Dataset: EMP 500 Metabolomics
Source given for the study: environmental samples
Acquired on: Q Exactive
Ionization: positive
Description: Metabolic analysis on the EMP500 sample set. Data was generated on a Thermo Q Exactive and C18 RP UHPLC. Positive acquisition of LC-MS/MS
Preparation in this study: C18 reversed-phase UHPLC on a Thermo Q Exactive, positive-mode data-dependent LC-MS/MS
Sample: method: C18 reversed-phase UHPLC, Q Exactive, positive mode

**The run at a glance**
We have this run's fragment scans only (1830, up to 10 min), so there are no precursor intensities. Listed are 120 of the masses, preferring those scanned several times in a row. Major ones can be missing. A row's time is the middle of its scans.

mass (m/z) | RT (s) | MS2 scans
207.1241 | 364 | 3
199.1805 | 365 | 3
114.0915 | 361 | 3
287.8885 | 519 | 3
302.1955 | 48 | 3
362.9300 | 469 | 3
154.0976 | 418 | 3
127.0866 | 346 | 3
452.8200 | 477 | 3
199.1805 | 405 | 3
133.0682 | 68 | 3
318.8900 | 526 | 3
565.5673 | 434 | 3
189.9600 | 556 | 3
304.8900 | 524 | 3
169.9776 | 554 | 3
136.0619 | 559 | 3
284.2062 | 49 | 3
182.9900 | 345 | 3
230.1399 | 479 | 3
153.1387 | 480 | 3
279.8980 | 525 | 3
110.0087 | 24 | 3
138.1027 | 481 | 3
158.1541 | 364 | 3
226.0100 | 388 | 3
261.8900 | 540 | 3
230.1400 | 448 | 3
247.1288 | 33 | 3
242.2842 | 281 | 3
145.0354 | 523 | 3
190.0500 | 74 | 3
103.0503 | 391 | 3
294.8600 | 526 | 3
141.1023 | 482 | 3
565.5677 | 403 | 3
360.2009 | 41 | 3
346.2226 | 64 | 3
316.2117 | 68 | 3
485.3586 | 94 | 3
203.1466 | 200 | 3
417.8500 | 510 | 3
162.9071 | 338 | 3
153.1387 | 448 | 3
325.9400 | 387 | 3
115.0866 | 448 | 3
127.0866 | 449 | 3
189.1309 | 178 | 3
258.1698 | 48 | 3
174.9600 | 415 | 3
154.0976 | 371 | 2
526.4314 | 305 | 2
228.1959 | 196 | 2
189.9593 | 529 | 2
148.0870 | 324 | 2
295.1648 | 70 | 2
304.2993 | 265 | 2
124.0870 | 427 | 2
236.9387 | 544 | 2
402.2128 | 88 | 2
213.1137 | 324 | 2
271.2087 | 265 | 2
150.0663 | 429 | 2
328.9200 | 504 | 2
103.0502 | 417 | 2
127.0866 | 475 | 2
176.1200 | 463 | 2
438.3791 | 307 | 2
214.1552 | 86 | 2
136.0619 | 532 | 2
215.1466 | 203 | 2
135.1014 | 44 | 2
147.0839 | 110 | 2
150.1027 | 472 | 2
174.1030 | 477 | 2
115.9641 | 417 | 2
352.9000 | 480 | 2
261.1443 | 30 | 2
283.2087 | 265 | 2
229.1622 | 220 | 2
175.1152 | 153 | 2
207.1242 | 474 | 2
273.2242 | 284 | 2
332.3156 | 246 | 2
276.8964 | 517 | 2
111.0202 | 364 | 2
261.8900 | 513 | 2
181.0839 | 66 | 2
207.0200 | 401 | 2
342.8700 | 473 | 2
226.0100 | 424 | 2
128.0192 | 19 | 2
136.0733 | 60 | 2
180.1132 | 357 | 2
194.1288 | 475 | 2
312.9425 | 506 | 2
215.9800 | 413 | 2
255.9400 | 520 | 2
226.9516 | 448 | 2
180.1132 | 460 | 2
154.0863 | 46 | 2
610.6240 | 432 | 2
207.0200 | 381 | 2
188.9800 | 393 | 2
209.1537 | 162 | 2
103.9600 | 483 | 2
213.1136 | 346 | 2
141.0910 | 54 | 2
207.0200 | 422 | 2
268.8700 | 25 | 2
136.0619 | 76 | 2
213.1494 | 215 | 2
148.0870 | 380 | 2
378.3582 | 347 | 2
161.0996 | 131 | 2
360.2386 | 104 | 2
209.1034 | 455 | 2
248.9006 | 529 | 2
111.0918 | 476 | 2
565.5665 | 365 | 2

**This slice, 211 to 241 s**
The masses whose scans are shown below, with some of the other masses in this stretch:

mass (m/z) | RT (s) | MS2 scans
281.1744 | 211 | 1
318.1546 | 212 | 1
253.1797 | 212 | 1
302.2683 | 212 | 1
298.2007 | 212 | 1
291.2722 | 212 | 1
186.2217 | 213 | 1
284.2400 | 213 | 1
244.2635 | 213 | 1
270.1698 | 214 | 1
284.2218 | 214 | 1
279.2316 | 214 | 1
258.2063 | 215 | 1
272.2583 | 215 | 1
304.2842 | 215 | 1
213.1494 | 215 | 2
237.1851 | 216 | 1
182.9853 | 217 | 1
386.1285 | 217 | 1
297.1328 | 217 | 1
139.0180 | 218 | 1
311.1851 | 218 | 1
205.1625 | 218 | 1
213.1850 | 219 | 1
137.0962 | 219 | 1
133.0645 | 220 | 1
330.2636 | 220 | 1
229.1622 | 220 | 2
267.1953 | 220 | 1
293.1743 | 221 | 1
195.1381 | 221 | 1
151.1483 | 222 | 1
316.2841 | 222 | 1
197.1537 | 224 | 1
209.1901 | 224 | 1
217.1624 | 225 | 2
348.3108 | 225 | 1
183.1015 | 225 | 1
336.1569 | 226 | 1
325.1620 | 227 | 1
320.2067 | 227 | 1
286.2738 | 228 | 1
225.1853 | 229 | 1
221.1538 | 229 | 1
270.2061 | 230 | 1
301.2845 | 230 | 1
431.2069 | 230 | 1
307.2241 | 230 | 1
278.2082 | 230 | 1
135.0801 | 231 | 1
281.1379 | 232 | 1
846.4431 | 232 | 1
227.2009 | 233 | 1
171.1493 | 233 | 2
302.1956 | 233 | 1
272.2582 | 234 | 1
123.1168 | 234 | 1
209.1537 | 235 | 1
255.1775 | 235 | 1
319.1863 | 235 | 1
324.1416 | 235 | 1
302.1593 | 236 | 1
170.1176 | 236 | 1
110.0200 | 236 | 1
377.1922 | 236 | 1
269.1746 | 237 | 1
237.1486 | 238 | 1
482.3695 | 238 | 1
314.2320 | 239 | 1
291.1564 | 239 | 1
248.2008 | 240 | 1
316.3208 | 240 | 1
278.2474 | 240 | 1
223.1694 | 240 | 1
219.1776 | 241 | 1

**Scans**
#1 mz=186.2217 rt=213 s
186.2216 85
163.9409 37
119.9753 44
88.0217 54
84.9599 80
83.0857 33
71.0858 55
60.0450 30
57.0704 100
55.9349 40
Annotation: Ion formula C12H28N+; adduct and structure open.

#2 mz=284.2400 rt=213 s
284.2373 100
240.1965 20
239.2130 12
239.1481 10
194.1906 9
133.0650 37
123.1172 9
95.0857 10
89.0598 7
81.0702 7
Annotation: By mass alone: 123.1172 C9H15+, 95.0857 C7H11+, 81.0702 C6H9+.

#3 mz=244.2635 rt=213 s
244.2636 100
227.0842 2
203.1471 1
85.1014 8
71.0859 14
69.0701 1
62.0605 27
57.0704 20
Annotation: Ion formula C15H34NO+; adduct and structure open. Estimated probability 1.00.
Assigned peaks:
  244.2636: C15H34NO+ (precursor)
  85.1014: C6H13+
  71.0859: C5H11+
  62.0605: C2H8NO+
  57.0704: C4H9+

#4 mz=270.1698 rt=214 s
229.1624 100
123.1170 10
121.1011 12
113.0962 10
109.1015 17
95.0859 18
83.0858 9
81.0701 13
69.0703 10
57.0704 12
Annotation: Ion formula probably C14H24NO4+.

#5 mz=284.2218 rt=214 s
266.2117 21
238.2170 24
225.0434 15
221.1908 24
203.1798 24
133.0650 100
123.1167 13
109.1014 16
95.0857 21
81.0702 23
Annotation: Ion formula C16H30NO3+; adduct and structure open. Estimated probability 1.00.
Assigned peaks:
  266.2117: C16H28NO2+ (H2O lost)
  238.2170: C15H28NO+ (CH2O2 lost)
  221.1908: C15H25O+ (CH5NO2 lost)
  203.1798: C15H23+
  133.0650: C9H9O+
  123.1167: C9H15+
  109.1014: C8H13+
  95.0857: C7H11+
  81.0702: C6H9+

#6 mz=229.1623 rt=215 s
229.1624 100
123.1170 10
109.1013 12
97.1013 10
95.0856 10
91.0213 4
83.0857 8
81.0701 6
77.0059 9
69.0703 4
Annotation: Likely formula C13H24OS ([M+H]+, ion C13H25OS+). Estimated probability 0.81.
Assigned peaks:
  229.1624: C13H25OS+ (precursor)
  123.1170: C9H15+
  109.1013: C8H13+
  97.1013: C7H13+
  95.0856: C7H11+
  91.0213: C3H7OS+
  83.0857: C6H11+
  81.0701: C6H9+
  77.0059: C2H5OS+
  69.0703: C5H9+

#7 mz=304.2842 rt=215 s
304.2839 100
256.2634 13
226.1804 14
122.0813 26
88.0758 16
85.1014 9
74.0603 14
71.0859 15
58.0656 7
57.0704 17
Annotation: Likely formula C17H37NO3 ([M+H]+, ion C17H38NO3+). Estimated probability 0.81.
Possible structures for C17H37NO3 [M+H]+ (probability):
  0.49 N,N-bis(2-hydroxyethyl)tridecan-1-amine oxide, CCCCCCCCCCCCC[N+]([O-])(CCO)CCO
  0.51 something else
Assigned peaks:
  304.2839: C17H38NO3+ (precursor)
  256.2634: C16H34NO+ (CH4O2 lost)
  122.0813: C4H12NO3+
  88.0758: C4H10NO+
  85.1014: C6H13+
  74.0603: C3H8NO+
  71.0859: C5H11+
  58.0656: C3H8N+
  57.0704: C4H9+

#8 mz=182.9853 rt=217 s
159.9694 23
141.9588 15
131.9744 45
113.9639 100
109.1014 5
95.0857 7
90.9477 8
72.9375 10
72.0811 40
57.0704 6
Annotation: Likely iron adduct ion: FeC5H7N2O2+. Estimated probability 0.82.

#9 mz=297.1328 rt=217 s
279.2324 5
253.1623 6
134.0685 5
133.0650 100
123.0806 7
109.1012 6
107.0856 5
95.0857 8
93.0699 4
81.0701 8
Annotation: Likely formula C15H20O6 ([M+H]+, ion C15H21O6+). Estimated probability 0.74.
Assigned peaks:
  133.0650: C9H9O+
  123.0806: C8H11O+
  109.1012: C8H13+
  107.0856: C8H11+
  95.0857: C7H11+
  93.0699: C7H9+
  81.0701: C6H9+

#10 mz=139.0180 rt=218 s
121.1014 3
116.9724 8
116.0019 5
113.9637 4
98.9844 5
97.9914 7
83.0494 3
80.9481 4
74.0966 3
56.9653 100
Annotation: Reads as inorganic or metal-containing ion. Estimated probability 0.80.

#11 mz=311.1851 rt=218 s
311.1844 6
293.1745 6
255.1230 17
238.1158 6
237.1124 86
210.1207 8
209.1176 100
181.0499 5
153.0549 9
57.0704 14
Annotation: Likely formula C17H26O5 ([M+H]+, ion C17H27O5+). Estimated probability 0.82.
Assigned peaks:
  311.1844: C17H27O5+ (precursor)
  293.1745: C17H25O4+ (H2O lost)
  255.1230: C13H19O5+ (C4H8 lost)
  237.1124: C13H17O4+ (C4H10O lost)
  209.1176: C12H17O3+
  181.0499: C9H9O4+
  153.0549: C8H9O3+
  57.0704: C4H9+

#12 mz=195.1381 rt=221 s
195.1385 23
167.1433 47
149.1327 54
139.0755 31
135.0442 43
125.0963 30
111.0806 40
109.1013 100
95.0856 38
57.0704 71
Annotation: Ion formula C12H19O2+; adduct and structure open. Estimated probability 1.00.
Assigned peaks:
  195.1385: C12H19O2+ (precursor)
  167.1433: C11H19O+ (CO lost)
  149.1327: C11H17+ (CH2O2 lost)
  139.0755: C8H11O2+ (C4H8 lost)
  125.0963: C8H13O+ (C4H6O lost)
  111.0806: C7H11O+ (C5H8O lost)
  109.1013: C8H13+ (C4H6O2 lost)
  95.0856: C7H11+
  57.0704: C4H9+

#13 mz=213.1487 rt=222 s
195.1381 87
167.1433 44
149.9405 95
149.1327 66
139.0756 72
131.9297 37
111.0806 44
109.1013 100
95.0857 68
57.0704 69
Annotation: Likely formula C12H20O3 ([M+H]+, ion C12H21O3+). Estimated probability 0.91.
Assigned peaks:
  195.1381: C12H19O2+ (H2O lost)
  167.1433: C11H19O+ (CH2O2 lost)
  149.1327: C11H17+ (CH2O2 + H2O lost)
  139.0756: C8H11O2+ (C4H10O lost)
  111.0806: C7H11O+
  109.1013: C8H13+
  95.0857: C7H11+
  57.0704: C4H9+

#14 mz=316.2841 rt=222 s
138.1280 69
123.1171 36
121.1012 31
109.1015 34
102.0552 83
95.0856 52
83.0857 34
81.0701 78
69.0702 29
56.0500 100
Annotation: Ion formula C18H38NO3+; adduct and structure open. Estimated probability 1.00.
Assigned peaks:
  123.1171: C9H15+
  121.1012: C9H13+
  109.1015: C8H13+
  95.0856: C7H11+
  83.0857: C6H11+
  81.0701: C6H9+
  69.0702: C5H9+

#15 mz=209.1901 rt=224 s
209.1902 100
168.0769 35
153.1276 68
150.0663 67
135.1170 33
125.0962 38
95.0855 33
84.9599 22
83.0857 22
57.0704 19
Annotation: Ion formula C14H25O+; adduct and structure open. Estimated probability 1.00.
Possible structures for C14H26O2 [M+H-H2O]+ (probability):
  0.29 2,4,7,9-Tetramethyl-5-decyne-4,7-diol, CC(C)CC(C)(O)C#CC(C)(O)CC(C)C
  0.71 something else
Assigned peaks:
  209.1902: C14H25O+ (precursor)
  153.1276: C10H17O+ (C4H8 lost)
  135.1170: C10H15+ (C4H10O lost)
  125.0962: C8H13O+ (C6H12 lost)
  95.0855: C7H11+
  83.0857: C6H11+
  57.0704: C4H9+

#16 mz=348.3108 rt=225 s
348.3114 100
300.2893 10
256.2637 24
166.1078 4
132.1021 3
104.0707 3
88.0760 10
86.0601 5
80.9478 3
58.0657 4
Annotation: Ion formula C19H42NO4+; adduct and structure open. Estimated probability 0.97.
Assigned peaks:
  348.3114: C19H42NO4+ (precursor)
  300.2893: C18H38NO2+ (CH4O2 lost)
  256.2637: C16H34NO+ (C3H8O3 lost)
  166.1078: C6H16NO4+
  132.1021: C6H14NO2+
  104.0707: C4H10NO2+
  88.0760: C4H10NO+
  86.0601: C4H8NO+
  58.0657: C3H8N+

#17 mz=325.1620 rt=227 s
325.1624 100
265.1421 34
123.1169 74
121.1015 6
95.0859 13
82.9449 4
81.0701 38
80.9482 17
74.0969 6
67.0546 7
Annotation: Likely formula C15H26O6 ([M+Na]+, ion C15H26NaO6+). Estimated probability 0.94.
Possible structures for C15H26O6 [M+Na]+ (probability):
  0.05 (3,6-diacetyloxy-2,4-dimethylheptyl) acetate, CC(=O)OCC(C)C(OC(C)=O)C(C)CC(C)OC(C)=O
  0.04 [(3R,4S,6R)-4,6-diacetyloxy-7-methyloctan-3-yl] acetate, CCC(OC(C)=O)C(CC(OC(C)=O)C(C)C)OC(C)=O
  0.03 CCCCCC(OC(C)=O)C(CCOC(C)=O)OC(C)=O (in silico)
  0.88 something else
Assigned peaks:
  325.1624: C15H26NaO6+ (precursor)
  265.1421: C13H22NaO4+ (C2H4O2 lost)
  123.1169: C9H15+
  121.1015: C9H13+
  95.0859: C7H11+
  81.0701: C6H9+
  67.0546: C5H7+

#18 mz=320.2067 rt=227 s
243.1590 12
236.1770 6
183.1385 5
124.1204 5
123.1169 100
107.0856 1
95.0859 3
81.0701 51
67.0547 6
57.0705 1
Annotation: Appears at about the same time as scan 17, and the two masses fit one molecule, C15H26O6, as [M+Na]+ there and [M+NH4]+ here. The ion is then C15H30NO6+.
Assigned peaks:
  243.1590: C13H23O4+ (C2H7NO2 lost)
  183.1385: C11H19O2+
  123.1169: C9H15+
  81.0701: C6H9+
  67.0547: C5H7+

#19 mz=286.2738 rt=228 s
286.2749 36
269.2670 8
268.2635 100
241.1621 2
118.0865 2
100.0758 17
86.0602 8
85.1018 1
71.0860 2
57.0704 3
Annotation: Likely formula C17H35NO2 ([M+H]+, ion C17H36NO2+). Estimated probability 0.89.
Assigned peaks:
  286.2749: C17H36NO2+ (precursor)
  268.2635: C17H34NO+ (H2O lost)
  100.0758: C5H10NO+
  86.0602: C4H8NO+

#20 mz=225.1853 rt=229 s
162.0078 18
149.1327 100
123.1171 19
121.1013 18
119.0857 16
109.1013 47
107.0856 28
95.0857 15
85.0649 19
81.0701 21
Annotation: Likely formula C14H24O2 ([M+H]+, ion C14H25O2+). Estimated probability 0.86.
Assigned peaks:
  149.1327: C11H17+ (C3H8O2 lost)
  123.1171: C9H15+
  121.1013: C9H13+
  119.0857: C9H11+
  109.1013: C8H13+
  107.0856: C8H11+
  95.0857: C7H11+
  85.0649: C5H9O+
  81.0701: C6H9+

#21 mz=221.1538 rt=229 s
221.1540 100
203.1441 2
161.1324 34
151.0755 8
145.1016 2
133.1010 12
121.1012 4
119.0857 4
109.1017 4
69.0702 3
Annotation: Ion formula C14H21O2+; adduct and structure open. Estimated probability 0.99.
Assigned peaks:
  221.1540: C14H21O2+ (precursor)
  203.1441: C14H19O+ (H2O lost)
  161.1324: C12H17+ (C2H4O2 lost)
  151.0755: C9H11O2+ (C5H10 lost)
  145.1016: C11H13+ (C3H8O2 lost)
  133.1010: C10H13+ (C4H8O2 lost)
  121.1012: C9H13+
  119.0857: C9H11+
  109.1017: C8H13+
  69.0702: C5H9+

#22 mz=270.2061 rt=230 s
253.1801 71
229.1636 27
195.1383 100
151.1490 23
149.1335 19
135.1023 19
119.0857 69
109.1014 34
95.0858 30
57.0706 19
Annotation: Ion formula C15H28NO3+; adduct and structure open. Estimated probability 1.00.
Assigned peaks:
  253.1801: C15H25O3+ (NH3 lost)
  195.1383: C12H19O2+ (C3H9NO lost)
  151.1490: C11H19+
  149.1335: C11H17+
  135.1023: C6H15O3+
  119.0857: C9H11+
  109.1014: C8H13+
  95.0858: C7H11+
  57.0706: C4H9+

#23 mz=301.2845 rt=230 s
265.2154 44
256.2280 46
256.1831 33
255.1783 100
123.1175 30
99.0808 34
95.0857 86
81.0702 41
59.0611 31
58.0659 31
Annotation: Ion formula probably C17H37N2O2+. This ion alone may not settle the call. Estimated probability 0.61.
Assigned peaks:
  256.2280: C15H30NO2+ (C2H7N lost)
  123.1175: C9H15+
  99.0808: C6H11O+
  95.0857: C7H11+
  81.0702: C6H9+
  59.0611: C2H7N2+
  58.0659: C3H8N+

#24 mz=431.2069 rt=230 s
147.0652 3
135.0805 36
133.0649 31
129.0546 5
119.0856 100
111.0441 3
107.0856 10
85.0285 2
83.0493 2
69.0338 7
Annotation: Ion formula probably C24H31O7+. Estimated probability 0.58.
Assigned peaks:
  135.0805: C9H11O+
  133.0649: C9H9O+
  129.0546: C6H9O3+
  119.0856: C9H11+
  107.0856: C8H11+
  69.0338: C4H5O+

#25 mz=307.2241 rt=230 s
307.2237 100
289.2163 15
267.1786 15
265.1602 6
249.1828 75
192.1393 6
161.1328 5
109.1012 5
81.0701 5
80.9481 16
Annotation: Ion formula C17H32NaO3+; adduct and structure open. This ion alone may not settle the call. Estimated probability 0.98.
Assigned peaks:
  307.2237: C17H32NaO3+ (precursor)
  249.1828: C14H26NaO2+ (C3H6O lost)
  161.1328: C12H17+
  109.1012: C8H13+
  81.0701: C6H9+

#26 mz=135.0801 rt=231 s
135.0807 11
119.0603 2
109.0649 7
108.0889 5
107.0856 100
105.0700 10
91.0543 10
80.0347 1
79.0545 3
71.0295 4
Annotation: Ion formula C9H11O+; adduct and structure open. Estimated probability 1.00. Class: Benzene and substituted derivatives. May be an in-source fragment.
Assigned peaks:
  135.0807: C9H11O+ (precursor)
  109.0649: C7H9O+ (C2H2 lost)
  107.0856: C8H11+ (CO lost)
  105.0700: C8H9+ (CH2O lost)
  91.0543: C7H7+ (C2H4O lost)

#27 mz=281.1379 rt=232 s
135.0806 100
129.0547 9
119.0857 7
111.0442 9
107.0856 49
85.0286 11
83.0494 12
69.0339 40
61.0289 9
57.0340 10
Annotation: Ion formula C15H21O5+; adduct and structure open. Estimated probability 1.00.
Possible structures for C15H22O6 [M+H-H2O]+ (probability):
  0.27 Cc1ccc(C2OC(CO)C(O)C(C(O)CO)O2)cc1C
  0.09 Cc1ccc(C2OCC(O)C(C(O)C(O)CO)O2)cc1C
  0.07 Cc1ccc(C2OCC(O)C(C(O)C(O)CO)O2)c(C)c1
  0.57 something else
Assigned peaks:
  135.0806: C9H11O+
  129.0547: C6H9O3+
  119.0857: C9H11+
  111.0442: C6H7O2+
  107.0856: C8H11+
  85.0286: C4H5O2+
  83.0494: C5H7O+
  69.0339: C4H5O+
  61.0289: C2H5O2+
  57.0340: C3H5O+

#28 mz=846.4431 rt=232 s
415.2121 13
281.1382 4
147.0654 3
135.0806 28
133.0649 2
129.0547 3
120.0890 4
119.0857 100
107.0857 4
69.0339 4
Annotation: Ion formula probably C48H64NO12+. This ion alone may not settle the call. Estimated probability 0.71.
Assigned peaks:
  415.2121: C24H31O6+
  281.1382: C15H21O5+
  135.0806: C9H11O+
  119.0857: C9H11+
  69.0339: C4H5O+

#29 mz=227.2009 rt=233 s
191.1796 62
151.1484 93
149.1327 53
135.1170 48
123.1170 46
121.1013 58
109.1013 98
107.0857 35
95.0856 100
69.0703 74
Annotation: Likely formula C14H26O2 ([M+H]+, ion C14H27O2+). Estimated probability 0.95.
Assigned peaks:
  191.1796: C14H23+ (2 H2O lost)
  151.1484: C11H19+ (C3H8O2 lost)
  149.1327: C11H17+
  123.1170: C9H15+
  121.1013: C9H13+
  109.1013: C8H13+
  107.0857: C8H11+
  95.0856: C7H11+
  69.0703: C5H9+

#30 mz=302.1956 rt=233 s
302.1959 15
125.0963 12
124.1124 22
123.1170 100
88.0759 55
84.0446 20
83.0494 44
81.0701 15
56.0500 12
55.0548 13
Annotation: Likely formula C15H27NO5 ([M+H]+, ion C15H28NO5+). Estimated probability 0.94.
Possible structures for C15H27NO5 [M+H]+ (probability):
  0.18 CON1C(C)(C)CC(OC(=O)CCCC(=O)O)CC1(C)C
  0.82 something else
Assigned peaks:
  302.1959: C15H28NO5+ (precursor)
  125.0963: C8H13O+
  124.1124: C8H14N+
  123.1170: C9H15+
  88.0759: C4H10NO+
  84.0446: C4H6NO+
  83.0494: C5H7O+
  81.0701: C6H9+
  56.0500: C3H6N+
  55.0548: C4H7+

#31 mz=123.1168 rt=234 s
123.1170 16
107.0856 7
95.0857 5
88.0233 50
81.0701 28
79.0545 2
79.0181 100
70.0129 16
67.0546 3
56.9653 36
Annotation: Ion formula probably C9H15+. Much of the strong signal is not assigned to this ion.

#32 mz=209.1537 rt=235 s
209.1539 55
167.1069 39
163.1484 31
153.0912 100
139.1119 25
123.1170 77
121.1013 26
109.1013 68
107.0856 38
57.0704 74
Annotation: Ion formula C13H21O2+; adduct and structure open. Estimated probability 0.99.
Assigned peaks:
  209.1539: C13H21O2+ (precursor)
  167.1069: C10H15O2+ (C3H6 lost)
  163.1484: C12H19+ (CH2O2 lost)
  153.0912: C9H13O2+ (C4H8 lost)
  139.1119: C9H15O+ (C4H6O lost)
  123.1170: C9H15+ (C4H6O2 lost)
  121.1013: C9H13+ (C4H8O2 lost)
  109.1013: C8H13+
  107.0856: C8H11+
  57.0704: C4H9+

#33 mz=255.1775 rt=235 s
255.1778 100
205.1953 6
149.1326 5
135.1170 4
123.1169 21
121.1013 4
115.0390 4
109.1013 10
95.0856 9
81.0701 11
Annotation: Ion formula probably C15H27OS+. Estimated probability 0.76.
Assigned peaks:
  255.1778: C15H27OS+ (precursor)
  205.1953: C15H25+ (H2OS lost)
  149.1326: C11H17+
  135.1170: C10H15+
  123.1169: C9H15+
  121.1013: C9H13+
  109.1013: C8H13+
  95.0856: C7H11+
  81.0701: C6H9+

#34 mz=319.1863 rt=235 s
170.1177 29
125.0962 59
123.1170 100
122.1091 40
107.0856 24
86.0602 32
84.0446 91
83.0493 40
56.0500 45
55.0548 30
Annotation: Likely formula C14H23NO6 ([M+NH4]+, ion C14H27N2O6+). This ion alone may not settle the call. Estimated probability 0.83.
Assigned peaks:
  170.1177: C9H16NO2+
  125.0962: C8H13O+
  123.1170: C9H15+
  107.0856: C8H11+
  86.0602: C4H8NO+
  84.0446: C4H6NO+
  83.0493: C5H7O+
  56.0500: C3H6N+
  55.0548: C4H7+

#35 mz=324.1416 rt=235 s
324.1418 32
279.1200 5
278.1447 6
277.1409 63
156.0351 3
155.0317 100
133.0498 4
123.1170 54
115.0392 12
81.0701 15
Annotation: Comes out with scan 34, and the two masses fit one molecule, C14H23NO6, as [M+NH4]+ there and [M+Na]+ here. That would make the ion C14H23NNaO6+.
Assigned peaks:
  324.1418: C14H23NNaO6+ (precursor)
  279.1200: C13H20NaO5+ (CH3NO lost)
  155.0317: C5H8NaO4+
  123.1170: C9H15+
  115.0392: C5H7O3+
  81.0701: C6H9+

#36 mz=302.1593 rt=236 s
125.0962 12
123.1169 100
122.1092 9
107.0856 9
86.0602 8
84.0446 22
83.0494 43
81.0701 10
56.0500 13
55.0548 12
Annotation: Comes out with scan 34, and together they fit one molecule, C14H23NO6, as [M+NH4]+ there and [M+H]+ here. So this ion is probably C14H24NO6+.
Assigned peaks:
  125.0962: C8H13O+
  123.1169: C9H15+
  107.0856: C8H11+
  86.0602: C4H8NO+
  84.0446: C4H6NO+
  83.0494: C5H7O+
  81.0701: C6H9+
  56.0500: C3H6N+
  55.0548: C4H7+

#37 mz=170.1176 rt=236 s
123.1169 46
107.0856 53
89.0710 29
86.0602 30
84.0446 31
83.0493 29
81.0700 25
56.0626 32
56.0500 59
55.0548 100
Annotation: Likely formula C9H15NO2 ([M+H]+, ion C9H16NO2+). Estimated probability 0.81.
Possible structures for C9H15NO2 [M+H]+ (probability):
  0.11 CC(C)=CCCC(C)=C[N+](=O)[O-] (in silico)
  0.89 something else
Assigned peaks:
  107.0856: C8H11+ (CH5NO2 lost)
  86.0602: C4H8NO+ (C5H8O lost)
  84.0446: C4H6NO+ (C5H10O lost)
  83.0493: C5H7O+ (C4H9NO lost)
  81.0700: C6H9+ (C3H7NO2 lost)
  56.0500: C3H6N+
  55.0548: C4H7+

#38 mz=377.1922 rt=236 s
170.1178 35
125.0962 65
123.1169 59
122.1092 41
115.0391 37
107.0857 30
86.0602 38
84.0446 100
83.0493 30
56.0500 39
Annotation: Ion formula probably C19H30NaO6+. This scan alone may not settle the call. Estimated probability 0.78.
Assigned peaks:
  125.0962: C8H13O+
  123.1169: C9H15+
  115.0391: C5H7O3+
  107.0857: C8H11+
  83.0493: C5H7O+

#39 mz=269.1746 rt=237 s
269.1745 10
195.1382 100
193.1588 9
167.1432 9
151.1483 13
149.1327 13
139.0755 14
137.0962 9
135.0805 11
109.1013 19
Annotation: Likely formula C15H24O4 ([M+H]+, ion C15H25O4+). Estimated probability 0.91.
Assigned peaks:
  269.1745: C15H25O4+ (precursor)
  195.1382: C12H19O2+ (C3H6O2 lost)
  193.1588: C13H21O+ (C2H4O3 lost)
  167.1432: C11H19O+
  151.1483: C11H19+
  149.1327: C11H17+
  139.0755: C8H11O2+
  137.0962: C9H13O+
  135.0805: C9H11O+
  109.1013: C8H13+

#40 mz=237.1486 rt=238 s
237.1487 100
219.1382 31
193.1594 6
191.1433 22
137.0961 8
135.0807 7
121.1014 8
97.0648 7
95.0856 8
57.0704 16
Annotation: Likely formula C14H20O3 ([M+H]+, ion C14H21O3+). Estimated probability 0.72.
Assigned peaks:
  237.1487: C14H21O3+ (precursor)
  219.1382: C14H19O2+ (H2O lost)
  193.1594: C13H21O+ (CO2 lost)
  191.1433: C13H19O+ (CH2O2 lost)
  137.0961: C9H13O+
  135.0807: C9H11O+
  121.1014: C9H13+
  97.0648: C6H9O+
  95.0856: C7H11+
  57.0704: C4H9+

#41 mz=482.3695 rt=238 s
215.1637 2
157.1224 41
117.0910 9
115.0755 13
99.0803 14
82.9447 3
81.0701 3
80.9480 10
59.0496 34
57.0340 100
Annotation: Likely formula C24H48O8 ([M+NH4]+, ion C24H52NO8+). Estimated probability 0.87.
Possible structures for C24H48O8 [M+NH4]+ (probability):
  0.22 C=CCOCC(C)OCC(C)OCC(C)OCC(C)OCC(C)OCC(C)OCC(C)O (in silico)
  0.78 something else
Assigned peaks:
  157.1224: C9H17O2+
  117.0910: C6H13O2+
  115.0755: C6H11O2+
  99.0803: C6H11O+
  59.0496: C3H7O+
  57.0340: C3H5O+

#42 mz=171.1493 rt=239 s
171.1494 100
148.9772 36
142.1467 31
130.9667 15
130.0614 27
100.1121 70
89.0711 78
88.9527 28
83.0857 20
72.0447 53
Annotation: Likely formula C9H18N2O ([M+H]+, ion C9H19N2O+). Estimated probability 0.90.
Possible structures for C9H18N2O [M+H]+ (probability):
  0.33 3-Cyclohexyl-1,1-dimethylurea, CN(C)C(=O)NC1CCCCC1
  0.04 1-Cyclohexyl-3-ethylurea, CCNC(=O)NC1CCCCC1
  0.63 something else
Assigned peaks:
  171.1494: C9H19N2O+ (precursor)
  100.1121: C6H14N+ (C3H5NO lost)
  89.0711: C3H9N2O+ (C6H10 lost)
  83.0857: C6H11+ (C3H8N2O lost)
  72.0447: C3H6NO+ (C6H13N lost)

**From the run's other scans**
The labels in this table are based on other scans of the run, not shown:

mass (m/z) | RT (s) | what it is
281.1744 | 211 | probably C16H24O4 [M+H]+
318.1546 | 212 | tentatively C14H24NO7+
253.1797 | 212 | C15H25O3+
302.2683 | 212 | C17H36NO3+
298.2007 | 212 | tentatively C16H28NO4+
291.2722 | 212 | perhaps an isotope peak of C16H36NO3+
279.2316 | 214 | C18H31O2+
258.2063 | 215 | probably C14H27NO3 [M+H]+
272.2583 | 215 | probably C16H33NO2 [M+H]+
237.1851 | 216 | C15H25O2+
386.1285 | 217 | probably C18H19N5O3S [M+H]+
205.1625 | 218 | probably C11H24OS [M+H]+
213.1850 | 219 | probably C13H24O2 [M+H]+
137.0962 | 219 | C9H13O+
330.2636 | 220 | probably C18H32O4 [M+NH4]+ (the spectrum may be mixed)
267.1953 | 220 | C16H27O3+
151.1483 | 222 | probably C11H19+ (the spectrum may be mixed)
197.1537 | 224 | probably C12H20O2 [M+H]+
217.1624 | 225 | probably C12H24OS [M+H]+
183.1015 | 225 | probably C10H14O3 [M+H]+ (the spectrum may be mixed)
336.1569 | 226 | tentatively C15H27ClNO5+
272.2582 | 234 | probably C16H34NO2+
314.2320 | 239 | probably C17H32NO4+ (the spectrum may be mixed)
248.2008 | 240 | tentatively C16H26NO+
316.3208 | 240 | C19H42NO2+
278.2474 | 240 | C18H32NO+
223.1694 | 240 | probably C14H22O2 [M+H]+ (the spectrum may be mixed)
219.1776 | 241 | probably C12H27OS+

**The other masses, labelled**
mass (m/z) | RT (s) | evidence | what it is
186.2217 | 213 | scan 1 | probably C12H28N+
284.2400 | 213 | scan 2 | no label
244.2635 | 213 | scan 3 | C15H34NO+
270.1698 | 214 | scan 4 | tentatively C14H24NO4+
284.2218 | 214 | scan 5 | C16H30NO3+
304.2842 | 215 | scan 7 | probably C17H37NO3 [M+H]+
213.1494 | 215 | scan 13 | probably C12H20O3 [M+H]+
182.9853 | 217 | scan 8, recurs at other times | probably an iron adduct ion (perhaps background, or a peak's tail)
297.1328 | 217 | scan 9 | probably C15H20O6 [M+H]+
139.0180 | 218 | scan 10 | probably an inorganic or metal-containing ion
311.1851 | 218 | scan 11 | probably C17H26O5 [M+H]+
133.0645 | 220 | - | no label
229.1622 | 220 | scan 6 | probably C13H24OS [M+H]+
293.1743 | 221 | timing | probably [M+H-H2O]+ of the molecule that gives 311.1851 (C17H26O5)
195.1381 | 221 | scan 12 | C12H19O2+
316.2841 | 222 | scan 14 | C18H38NO3+
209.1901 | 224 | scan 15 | C14H25O+
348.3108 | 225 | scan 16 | C19H42NO4+
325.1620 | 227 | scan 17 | probably C15H26O6 [M+Na]+
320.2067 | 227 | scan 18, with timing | probably [M+NH4]+ of the molecule that gives 325.1620 (C15H26O6)
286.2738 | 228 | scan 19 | probably C17H35NO2 [M+H]+
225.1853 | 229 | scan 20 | probably C14H24O2 [M+H]+
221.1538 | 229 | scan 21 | C14H21O2+
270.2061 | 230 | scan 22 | C15H28NO3+
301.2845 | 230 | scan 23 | tentatively C17H37N2O2+
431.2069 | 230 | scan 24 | tentatively C24H31O7+
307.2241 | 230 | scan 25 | probably C17H32NaO3+
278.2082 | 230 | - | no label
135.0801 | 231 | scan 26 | C9H11O+
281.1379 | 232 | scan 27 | C15H21O5+
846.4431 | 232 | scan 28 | tentatively C48H64NO12+
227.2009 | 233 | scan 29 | probably C14H26O2 [M+H]+
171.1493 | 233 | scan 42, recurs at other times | probably C9H18N2O [M+H]+ (perhaps background, or a peak's tail)
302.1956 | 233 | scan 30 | probably C15H27NO5 [M+H]+
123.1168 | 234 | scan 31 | tentatively C9H15+ (the spectrum may be mixed)
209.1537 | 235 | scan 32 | C13H21O2+
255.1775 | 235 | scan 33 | tentatively C15H27OS+
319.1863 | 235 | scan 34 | probably C14H23NO6 [M+NH4]+
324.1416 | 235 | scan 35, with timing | probably [M+Na]+ of the molecule that gives 319.1863 (C14H23NO6)
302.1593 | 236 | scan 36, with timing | probably [M+H]+ of the molecule that gives 319.1863 (C14H23NO6)
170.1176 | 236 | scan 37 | probably C9H15NO2 [M+H]+
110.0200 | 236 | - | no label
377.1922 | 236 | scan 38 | tentatively C19H30NaO6+
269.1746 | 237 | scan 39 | probably C15H24O4 [M+H]+
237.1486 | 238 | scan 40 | probably C14H20O3 [M+H]+
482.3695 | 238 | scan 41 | probably C24H48O8 [M+NH4]+
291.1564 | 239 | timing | probably [M+Na]+ of the molecule that gives 269.1746 (C15H24O4)

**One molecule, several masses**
- At 218 s, 2 masses probably come from one molecule, C17H26O5: 311.1851 [M+H]+ and 293.1743 [M+H-H2O]+.
- At 227 s, 2 masses probably come from one molecule, C15H26O6: 325.1620 [M+Na]+ and 320.2067 [M+NH4]+.
- At 235 s, 3 masses probably come from one molecule, C14H23NO6: 319.1863 [M+NH4]+, 302.1593 [M+H]+ and 324.1416 [M+Na]+.
- At 237 s, 2 masses probably come from one molecule, C15H24O4: 269.1746 [M+H]+ and 291.1564 [M+Na]+.